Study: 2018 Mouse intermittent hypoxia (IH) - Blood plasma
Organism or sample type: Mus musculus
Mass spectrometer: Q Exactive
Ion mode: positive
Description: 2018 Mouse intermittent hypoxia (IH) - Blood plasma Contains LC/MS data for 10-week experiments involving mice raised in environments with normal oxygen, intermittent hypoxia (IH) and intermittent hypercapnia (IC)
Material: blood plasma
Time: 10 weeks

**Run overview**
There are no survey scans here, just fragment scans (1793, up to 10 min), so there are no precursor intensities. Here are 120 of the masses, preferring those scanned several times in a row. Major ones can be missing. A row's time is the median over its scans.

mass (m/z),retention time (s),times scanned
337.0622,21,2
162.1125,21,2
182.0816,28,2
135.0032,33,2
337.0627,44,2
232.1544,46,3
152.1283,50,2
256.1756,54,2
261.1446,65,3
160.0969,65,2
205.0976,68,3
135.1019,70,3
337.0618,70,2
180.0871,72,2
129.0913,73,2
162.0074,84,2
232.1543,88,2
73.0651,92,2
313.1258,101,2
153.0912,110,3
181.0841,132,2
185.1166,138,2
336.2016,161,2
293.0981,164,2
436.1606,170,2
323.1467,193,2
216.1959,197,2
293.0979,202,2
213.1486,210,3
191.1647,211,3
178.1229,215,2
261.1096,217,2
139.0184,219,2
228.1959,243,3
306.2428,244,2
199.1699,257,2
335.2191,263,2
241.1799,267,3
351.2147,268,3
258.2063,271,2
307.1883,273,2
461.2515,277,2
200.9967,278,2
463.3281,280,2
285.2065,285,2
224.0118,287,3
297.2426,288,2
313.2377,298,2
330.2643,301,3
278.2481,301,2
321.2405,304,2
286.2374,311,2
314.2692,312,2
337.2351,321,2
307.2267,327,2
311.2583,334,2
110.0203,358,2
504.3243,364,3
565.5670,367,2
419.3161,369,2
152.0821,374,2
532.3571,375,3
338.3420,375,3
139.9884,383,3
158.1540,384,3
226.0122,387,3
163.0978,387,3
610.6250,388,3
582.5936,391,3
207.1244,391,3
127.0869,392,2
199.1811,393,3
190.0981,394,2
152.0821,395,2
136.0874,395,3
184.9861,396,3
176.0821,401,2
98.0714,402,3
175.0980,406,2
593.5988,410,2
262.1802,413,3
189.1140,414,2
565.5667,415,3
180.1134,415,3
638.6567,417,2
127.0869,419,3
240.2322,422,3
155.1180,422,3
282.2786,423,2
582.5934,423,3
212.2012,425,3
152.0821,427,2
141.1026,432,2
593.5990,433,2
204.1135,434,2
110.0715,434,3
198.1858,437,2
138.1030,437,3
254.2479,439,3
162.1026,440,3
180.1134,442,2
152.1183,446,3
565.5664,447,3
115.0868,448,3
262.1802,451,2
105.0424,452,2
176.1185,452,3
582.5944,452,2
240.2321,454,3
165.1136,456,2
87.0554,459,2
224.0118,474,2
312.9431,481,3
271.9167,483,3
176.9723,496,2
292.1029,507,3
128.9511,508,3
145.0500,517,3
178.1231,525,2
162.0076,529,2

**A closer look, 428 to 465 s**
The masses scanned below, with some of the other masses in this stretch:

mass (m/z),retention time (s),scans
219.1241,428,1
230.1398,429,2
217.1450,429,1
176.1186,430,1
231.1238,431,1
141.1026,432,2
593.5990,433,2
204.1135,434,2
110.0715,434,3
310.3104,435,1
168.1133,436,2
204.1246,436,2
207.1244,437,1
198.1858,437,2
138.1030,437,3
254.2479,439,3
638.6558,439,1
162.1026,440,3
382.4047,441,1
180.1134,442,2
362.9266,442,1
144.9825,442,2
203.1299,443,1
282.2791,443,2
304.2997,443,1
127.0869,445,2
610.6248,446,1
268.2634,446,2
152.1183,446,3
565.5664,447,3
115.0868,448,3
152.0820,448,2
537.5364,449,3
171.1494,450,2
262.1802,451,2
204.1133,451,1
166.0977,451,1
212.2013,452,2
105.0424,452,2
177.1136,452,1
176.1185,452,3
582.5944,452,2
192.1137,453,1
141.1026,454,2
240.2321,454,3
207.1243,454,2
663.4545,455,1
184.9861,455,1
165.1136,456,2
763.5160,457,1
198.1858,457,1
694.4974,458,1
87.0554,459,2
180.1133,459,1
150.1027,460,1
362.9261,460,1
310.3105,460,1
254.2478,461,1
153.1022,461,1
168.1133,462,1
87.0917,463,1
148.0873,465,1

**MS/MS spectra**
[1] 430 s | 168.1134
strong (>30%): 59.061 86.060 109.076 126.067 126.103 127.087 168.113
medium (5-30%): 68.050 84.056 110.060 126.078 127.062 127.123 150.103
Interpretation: Tentative composition C8H14N3O+. Confidence 0.85.
Peak assignments: 59.061 = C2H7N2+ | 68.050 = C4H6N+ | 84.056 = C3H6N3+ (C5H8O lost) | 86.060 = C4H8NO+ (C4H6N2 lost) | 109.076 = C6H9N2+ (C2H5NO lost) | 110.060 = C6H8NO+ (C2H6N2 lost) | 126.067 = C5H8N3O+ (C3H6 lost) | 126.103 = C6H12N3+ (C2H2O lost) | 127.087 = C6H11N2O+ (C2H3N lost) | 150.103 = C8H12N3+ (H2O lost) | 168.113 = precursor

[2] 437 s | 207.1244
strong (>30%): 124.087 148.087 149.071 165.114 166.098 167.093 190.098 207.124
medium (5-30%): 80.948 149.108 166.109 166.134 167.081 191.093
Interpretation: Tentative composition C10H15N4O+. Confidence 0.70.
Peak assignments: 124.087 = C6H10N3+ (C4H5NO lost) | 148.087 = C8H10N3+ (C2H5NO lost) | 149.071 = C8H9N2O+ (C2H6N2 lost) | 149.108 = C9H13N2+ (CH2N2O lost) | 165.114 = C8H13N4+ (C2H2O lost) | 166.098 = C8H12N3O+ (C2H3N lost) | 167.093 = C7H11N4O+ (C3H4 lost) | 190.098 = C10H12N3O+ (NH3 lost) | 191.093 = C9H11N4O+ (CH4 lost) | 207.124 = precursor

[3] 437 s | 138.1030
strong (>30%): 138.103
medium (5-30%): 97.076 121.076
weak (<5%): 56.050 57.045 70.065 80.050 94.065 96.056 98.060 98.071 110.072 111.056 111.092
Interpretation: Composition C7H12N3+; not identified further. Confidence 1.00.
Peak assignments: 56.050 = C3H6N+ (C4H6N2 lost) | 57.045 = C2H5N2+ (C5H7N lost) | 70.065 = C4H8N+ (C3H4N2 lost) | 80.050 = C5H6N+ (C2H6N2 lost) | 94.065 = C6H8N+ (CH4N2 lost) | 96.056 = C4H6N3+ (C3H6 lost) | 97.076 = C5H9N2+ (C2H3N lost) | 98.071 = C4H8N3+ (C3H4 lost) | 110.072 = C5H8N3+ (C2H4 lost) | 111.092 = C6H11N2+ (HCN lost) | 121.076 = C7H9N2+ (NH3 lost) | 138.103 = precursor

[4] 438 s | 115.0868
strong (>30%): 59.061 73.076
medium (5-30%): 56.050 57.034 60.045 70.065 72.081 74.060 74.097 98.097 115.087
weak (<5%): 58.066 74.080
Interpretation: C5H11N2O+; most likely C5H10N2O as [M+H]+. No structure assigned. Confidence 0.89.
Peak assignments: 56.050 = C3H6N+ (C2H5NO lost) | 57.034 = C3H5O+ (C2H6N2 lost) | 58.066 = C3H8N+ (C2H3NO lost) | 59.061 = C2H7N2+ (C3H4O lost) | 60.045 = C2H6NO+ (C3H5N lost) | 70.065 = C4H8N+ (CH3NO lost) | 72.081 = C4H10N+ (HNCO lost) | 73.076 = C3H9N2+ (C2H2O lost) | 74.060 = C3H8NO+ (C2H3N lost) | 115.087 = precursor
Ranked candidates for C5H10N2O [M+H]+: N-(1-aminopropylidene)acetamide, CCC(N)=NC(C)=O, p=12% | N-ethanimidoyl-N-methylacetamide, CC(=N)N(C)C(C)=O, p=5% | not listed, p=83%

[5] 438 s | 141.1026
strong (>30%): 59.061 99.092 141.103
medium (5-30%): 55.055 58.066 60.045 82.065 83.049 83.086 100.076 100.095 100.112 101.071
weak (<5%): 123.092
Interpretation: Composition C7H13N2O+; not identified further. Confidence 1.00.
Peak assignments: 55.055 = C4H7+ (C3H6N2O lost) | 58.066 = C3H8N+ (C4H5NO lost) | 59.061 = C2H7N2+ (C5H6O lost) | 60.045 = C2H6NO+ (C5H7N lost) | 82.065 = C5H8N+ (C2H5NO lost) | 83.049 = C5H7O+ (C2H6N2 lost) | 83.086 = C6H11+ (CH2N2O lost) | 99.092 = C5H11N2+ (C2H2O lost) | 100.076 = C5H10NO+ (C2H3N lost) | 101.071 = C4H9N2O+ (C3H4 lost) | 123.092 = C7H11N2+ (H2O lost) | 141.103 = precursor

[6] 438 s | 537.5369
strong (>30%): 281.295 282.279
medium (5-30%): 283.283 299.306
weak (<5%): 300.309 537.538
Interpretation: Tentatively N-[2-(hexadecanoylamino)ethyl]hexadecanamide, CCCCCCCCCCCCCCCC(=O)NCCNC(=O)CCCCCCCCCCCCCCC or a related isomer (C34H68N2O2, [M+H]+). Confidence 0.68. Likely class: Fatty Acyls.
Peak assignments: 281.295 = C18H37N2+ | 282.279 = C18H36NO+ | 299.306 = C18H39N2O+ | 537.538 = precursor

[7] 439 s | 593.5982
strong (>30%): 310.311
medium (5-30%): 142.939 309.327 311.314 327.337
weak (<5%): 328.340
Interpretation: [M+H]+ of C38H76N2O2; probably CCCCCCCCCCCCCCCCCC(=O)NCCNC(=O)CCCCCCCCCCCCCCCCC or a near isomer. Confidence 0.75.
Peak assignments: 309.327 = C20H41N2+ | 310.311 = C20H40NO+ | 327.337 = C20H43N2O+

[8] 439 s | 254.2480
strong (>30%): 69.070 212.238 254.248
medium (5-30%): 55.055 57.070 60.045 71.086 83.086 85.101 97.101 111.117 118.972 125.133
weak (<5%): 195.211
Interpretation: C16H32NO+; most likely C16H31NO as [M+H]+. No structure assigned. Confidence 0.82.
Peak assignments: 55.055 = C4H7+ | 57.070 = C4H9+ | 60.045 = C2H6NO+ | 69.070 = C5H9+ | 71.086 = C5H11+ | 83.086 = C6H11+ | 85.101 = C6H13+ | 97.101 = C7H13+ | 111.117 = C8H15+ | 125.133 = C9H17+ | 195.211 = C14H27+ (C2H5NO lost) | 212.238 = C14H30N+ (C2H2O lost) | 254.248 = precursor

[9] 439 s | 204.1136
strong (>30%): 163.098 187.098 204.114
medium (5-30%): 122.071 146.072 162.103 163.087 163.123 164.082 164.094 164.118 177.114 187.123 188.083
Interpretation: Tentative composition C11H14N3O+. The call may need more than this one scan.

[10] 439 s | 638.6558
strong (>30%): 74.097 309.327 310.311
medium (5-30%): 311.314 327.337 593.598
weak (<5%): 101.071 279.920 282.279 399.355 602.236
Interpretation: Small ions: 74.097 C4H12N+. Ranked ion formulas (unconfirmed): C40H84N3O2+ 0.38.

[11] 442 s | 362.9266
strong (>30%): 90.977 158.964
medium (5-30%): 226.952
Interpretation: Reads as salt cluster ion. Confidence 0.94.

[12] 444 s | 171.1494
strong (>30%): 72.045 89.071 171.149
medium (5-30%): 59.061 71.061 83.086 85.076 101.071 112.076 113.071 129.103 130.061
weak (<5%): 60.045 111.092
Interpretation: C9H19N2O+; most likely C9H18N2O as [M+H]+. No structure assigned. Confidence 0.84.
Peak assignments: 59.061 = C2H7N2+ | 60.045 = C2H6NO+ | 71.061 = C3H7N2+ | 72.045 = C3H6NO+ (C6H13N lost) | 83.086 = C6H11+ (C3H8N2O lost) | 85.076 = C4H9N2+ (C5H10O lost) | 89.071 = C3H9N2O+ (C6H10 lost) | 101.071 = C4H9N2O+ (C5H10 lost) | 111.092 = C6H11N2+ (C3H8O lost) | 112.076 = C6H10NO+ (C3H9N lost) | 113.071 = C5H9N2O+ (C4H10 lost) | 129.103 = C6H13N2O+ (C3H6 lost) | 171.149 = precursor
Ranked candidates for C9H18N2O [M+H]+: 3-Cyclohexyl-1,1-dimethylurea, CN(C)C(=O)NC1CCCCC1, p=16% | not listed, p=84%

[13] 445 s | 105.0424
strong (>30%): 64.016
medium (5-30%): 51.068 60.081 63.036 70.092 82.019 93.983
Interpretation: Tentative composition C4H6N2Na+. A better scan would help confirm this. Confidence 0.87.
Peak assignments: 64.016 = C2H3NNa+ (C2H3N lost)

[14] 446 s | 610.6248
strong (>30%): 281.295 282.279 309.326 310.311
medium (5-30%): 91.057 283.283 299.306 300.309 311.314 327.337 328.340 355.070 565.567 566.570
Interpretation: Tentative composition C38H80N3O2+. Another ion of the same compound would help confirm this. Confidence 0.89.
Peak assignments: 281.295 = C18H37N2+ | 282.279 = C18H36NO+ | 299.306 = C18H39N2O+ | 309.326 = C20H41N2+ | 310.311 = C20H40NO+ | 327.337 = C20H43N2O+ | 565.567 = C36H73N2O2+ (C2H7N lost)

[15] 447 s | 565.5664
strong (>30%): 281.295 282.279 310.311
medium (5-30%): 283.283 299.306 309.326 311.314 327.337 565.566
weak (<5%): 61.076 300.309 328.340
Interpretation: [M+H]+ of C36H72N2O2; probably N-[2-(hexadecanoylamino)ethyl]octadecanamide, CCCCCCCCCCCCCCCCCC(=O)NCCNC(=O)CCCCCCCCCCCCCCC or a near isomer. Confidence 0.73.
Peak assignments: 281.295 = C18H37N2+ | 282.279 = C18H36NO+ | 299.306 = C18H39N2O+ | 309.326 = C20H41N2+ | 310.311 = C20H40NO+ | 327.337 = C20H43N2O+ | 565.566 = precursor

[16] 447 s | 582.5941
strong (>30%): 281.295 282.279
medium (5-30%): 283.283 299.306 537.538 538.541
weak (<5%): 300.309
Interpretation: [M+NH4]+ of C36H72N2O2; probably N-[2-(hexadecanoylamino)ethyl]octadecanamide, CCCCCCCCCCCCCCCCCC(=O)NCCNC(=O)CCCCCCCCCCCCCCC or a near isomer. Confidence 0.72.
Peak assignments: 281.295 = C18H37N2+ | 282.279 = C18H36NO+ | 299.306 = C18H39N2O+ | 537.538 = C34H69N2O2+ (C2H7N lost)

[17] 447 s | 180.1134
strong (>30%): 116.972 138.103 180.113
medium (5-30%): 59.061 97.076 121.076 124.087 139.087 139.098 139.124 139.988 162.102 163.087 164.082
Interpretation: Composition C9H14N3O+; not identified further. A better scan would help confirm this. Confidence 0.97.
Peak assignments: 59.061 = C2H7N2+ | 97.076 = C5H9N2+ (C4H5NO lost) | 121.076 = C7H9N2+ (C2H5NO lost) | 124.087 = C6H10N3+ (C3H4O lost) | 138.103 = C7H12N3+ (C2H2O lost) | 139.087 = C7H11N2O+ (C2H3N lost) | 162.102 = C9H12N3+ (H2O lost) | 163.087 = C9H11N2O+ (NH3 lost) | 164.082 = C8H10N3O+ (CH4 lost) | 180.113 = precursor

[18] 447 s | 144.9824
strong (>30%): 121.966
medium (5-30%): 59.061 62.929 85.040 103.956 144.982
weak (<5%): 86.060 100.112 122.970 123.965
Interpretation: Reads as inorganic or metal-containing ion. Confidence 0.80.

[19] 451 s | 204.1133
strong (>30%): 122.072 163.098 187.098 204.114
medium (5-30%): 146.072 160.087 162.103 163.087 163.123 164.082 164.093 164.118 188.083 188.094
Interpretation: Tentative composition C11H14N3O+. The call may need more than this one scan.

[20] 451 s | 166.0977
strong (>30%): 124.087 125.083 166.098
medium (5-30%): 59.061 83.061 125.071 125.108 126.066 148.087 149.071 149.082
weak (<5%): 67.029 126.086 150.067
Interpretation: C8H12N3O+; most likely C8H11N3O as [M+H]+. No structure assigned. Confidence 0.87.
Peak assignments: 59.061 = C2H7N2+ | 83.061 = C4H7N2+ (C4H5NO lost) | 124.087 = C6H10N3+ (C2H2O lost) | 125.071 = C6H9N2O+ (C2H3N lost) | 126.066 = C5H8N3O+ (C3H4 lost) | 148.087 = C8H10N3+ (H2O lost) | 149.071 = C8H9N2O+ (NH3 lost) | 150.067 = C7H8N3O+ (CH4 lost) | 166.098 = precursor
Ranked candidates for C8H11N3O [M+H]+: N-(2,5-dimethylpyrimidin-4-yl)acetamide, CC(=O)Nc1nc(C)ncc1C (in silico), p=9% | CC(=O)Nc1cnc(C)nc1C (in silico), p=4% | CC(=O)Nc1nc(C)cnc1C (in silico), p=4% | not listed, p=83%

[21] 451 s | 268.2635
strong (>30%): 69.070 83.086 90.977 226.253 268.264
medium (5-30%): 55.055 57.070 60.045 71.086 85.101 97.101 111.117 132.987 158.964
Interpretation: Tentative composition C17H34NO+. Confidence 0.80.
Peak assignments: 55.055 = C4H7+ | 57.070 = C4H9+ | 60.045 = C2H6NO+ | 69.070 = C5H9+ | 71.086 = C5H11+ | 83.086 = C6H11+ | 85.101 = C6H13+ | 97.101 = C7H13+ | 111.117 = C8H15+ | 226.253 = C15H32N+ (C2H2O lost) | 268.264 = precursor
Ranked candidates for C17H33NO [M+H]+: N-[(E)-pentadec-2-enyl]acetamide, CCCCCCCCCCCCC=CCNC(C)=O, p=37% | not listed, p=63%

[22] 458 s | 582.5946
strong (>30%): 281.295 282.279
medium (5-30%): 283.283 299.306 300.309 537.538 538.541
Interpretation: [M+NH4]+ of C36H72N2O2; probably N-[2-(hexadecanoylamino)ethyl]octadecanamide, CCCCCCCCCCCCCCCCCC(=O)NCCNC(=O)CCCCCCCCCCCCCCC or a near isomer. Confidence 0.72.
Peak assignments: 281.295 = C18H37N2+ | 282.279 = C18H36NO+ | 299.306 = C18H39N2O+ | 537.538 = C34H69N2O2+ (C2H7N lost)

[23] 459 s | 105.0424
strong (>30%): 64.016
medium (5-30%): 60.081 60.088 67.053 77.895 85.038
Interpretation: Tentative composition C4H6N2Na+. Confidence 0.51.
Peak assignments: 64.016 = C2H3NNa+ (C2H3N lost)

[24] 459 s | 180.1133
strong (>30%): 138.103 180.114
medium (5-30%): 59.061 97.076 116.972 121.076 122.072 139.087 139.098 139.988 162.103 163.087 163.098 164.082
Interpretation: Composition C9H14N3O+; not identified further. A better scan would help confirm this. Confidence 0.97.
Peak assignments: 59.061 = C2H7N2+ | 97.076 = C5H9N2+ (C4H5NO lost) | 121.076 = C7H9N2+ (C2H5NO lost) | 122.072 = C6H8N3+ (C3H6O lost) | 138.103 = C7H12N3+ (C2H2O lost) | 139.087 = C7H11N2O+ (C2H3N lost) | 162.103 = C9H12N3+ (H2O lost) | 163.087 = C9H11N2O+ (NH3 lost) | 164.082 = C8H10N3O+ (CH4 lost) | 180.114 = precursor

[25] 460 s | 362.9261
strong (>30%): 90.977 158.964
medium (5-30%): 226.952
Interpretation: Reads as salt cluster ion. Confidence 0.94.

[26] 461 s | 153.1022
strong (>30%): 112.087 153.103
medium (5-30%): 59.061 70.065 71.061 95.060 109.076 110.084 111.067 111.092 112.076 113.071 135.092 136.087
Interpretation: Tentative composition C8H13N2O+. Confidence 0.76.
Peak assignments: 59.061 = C2H7N2+ (C6H6O lost) | 70.065 = C4H8N+ (C4H5NO lost) | 71.061 = C3H7N2+ (C5H6O lost) | 95.060 = C5H7N2+ (C3H6O lost) | 109.076 = C6H9N2+ (C2H4O lost) | 111.092 = C6H11N2+ (C2H2O lost) | 112.076 = C6H10NO+ (C2H3N lost) | 113.071 = C5H9N2O+ (C3H4 lost) | 135.092 = C8H11N2+ (H2O lost) | 153.103 = precursor

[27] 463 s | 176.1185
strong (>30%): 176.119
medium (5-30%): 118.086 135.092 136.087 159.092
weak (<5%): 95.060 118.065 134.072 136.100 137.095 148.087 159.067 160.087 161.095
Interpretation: Tentative composition C10H14N3+. A better scan would help confirm this.

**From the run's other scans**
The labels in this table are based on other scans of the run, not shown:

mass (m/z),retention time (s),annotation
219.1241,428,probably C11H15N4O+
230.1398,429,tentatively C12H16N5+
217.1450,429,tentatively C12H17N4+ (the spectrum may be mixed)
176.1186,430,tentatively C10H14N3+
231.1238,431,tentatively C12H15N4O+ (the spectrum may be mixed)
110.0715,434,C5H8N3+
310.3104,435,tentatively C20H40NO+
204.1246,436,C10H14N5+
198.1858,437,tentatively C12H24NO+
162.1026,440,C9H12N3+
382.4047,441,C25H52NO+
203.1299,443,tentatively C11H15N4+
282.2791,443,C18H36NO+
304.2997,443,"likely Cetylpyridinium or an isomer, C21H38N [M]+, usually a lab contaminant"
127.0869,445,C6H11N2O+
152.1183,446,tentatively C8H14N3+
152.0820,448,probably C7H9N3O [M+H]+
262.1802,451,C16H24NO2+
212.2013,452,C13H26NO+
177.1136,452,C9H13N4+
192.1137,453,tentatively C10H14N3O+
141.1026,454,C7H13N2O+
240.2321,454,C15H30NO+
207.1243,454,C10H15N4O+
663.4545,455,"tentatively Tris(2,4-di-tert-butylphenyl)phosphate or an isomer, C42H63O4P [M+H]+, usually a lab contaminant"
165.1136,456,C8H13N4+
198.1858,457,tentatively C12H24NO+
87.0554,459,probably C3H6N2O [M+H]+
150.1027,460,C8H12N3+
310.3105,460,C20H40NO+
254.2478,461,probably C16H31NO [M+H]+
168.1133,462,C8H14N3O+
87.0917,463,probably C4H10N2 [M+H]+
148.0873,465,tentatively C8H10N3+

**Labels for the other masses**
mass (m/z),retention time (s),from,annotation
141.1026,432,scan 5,C7H13N2O+
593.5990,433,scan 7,"likely CCCCCCCCCCCCCCCCCC(=O)NCCNC(=O)CCCCCCCCCCCCCCCCC or an isomer, C38H76N2O2 [M+H]+, usually a lab contaminant"
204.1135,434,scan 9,tentatively C11H14N3O+
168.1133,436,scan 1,tentatively C8H14N3O+
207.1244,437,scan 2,tentatively C10H15N4O+
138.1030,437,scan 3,C7H12N3+
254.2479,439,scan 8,probably C16H31NO [M+H]+
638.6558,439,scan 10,unlabelled
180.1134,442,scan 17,probably C9H14N3O+
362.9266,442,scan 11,probably a salt cluster ion
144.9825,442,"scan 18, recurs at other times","probably an inorganic or metal-containing ion (perhaps background, or a peak's tail)"
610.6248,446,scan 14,tentatively C38H80N3O2+
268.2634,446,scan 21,tentatively C17H34NO+
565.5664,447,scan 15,"likely N-[2-(hexadecanoylamino)ethyl]octadecanamide or an isomer, C36H72N2O2 [M+H]+, usually a lab contaminant"
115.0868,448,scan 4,probably C5H10N2O [M+H]+
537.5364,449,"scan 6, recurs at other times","tentatively N-[2-(hexadecanoylamino)ethyl]hexadecanamide or an isomer, C34H68N2O2 [M+H]+, usually a lab contaminant (perhaps background, or a peak's tail)"
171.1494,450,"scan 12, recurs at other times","probably C9H18N2O [M+H]+ (perhaps background, or a peak's tail)"
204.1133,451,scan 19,tentatively C11H14N3O+
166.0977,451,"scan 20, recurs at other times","probably C8H11N3O [M+H]+ (perhaps background, or a peak's tail)"
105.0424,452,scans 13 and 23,tentatively C4H6N2Na+
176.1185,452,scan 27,tentatively C10H14N3+
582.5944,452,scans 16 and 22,"likely N-[2-(hexadecanoylamino)ethyl]octadecanamide or an isomer, C36H72N2O2 [M+NH4]+, usually a lab contaminant"
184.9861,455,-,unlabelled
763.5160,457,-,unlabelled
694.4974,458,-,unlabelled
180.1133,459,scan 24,probably C9H14N3O+
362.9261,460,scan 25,probably a salt cluster ion
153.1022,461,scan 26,tentatively C8H13N2O+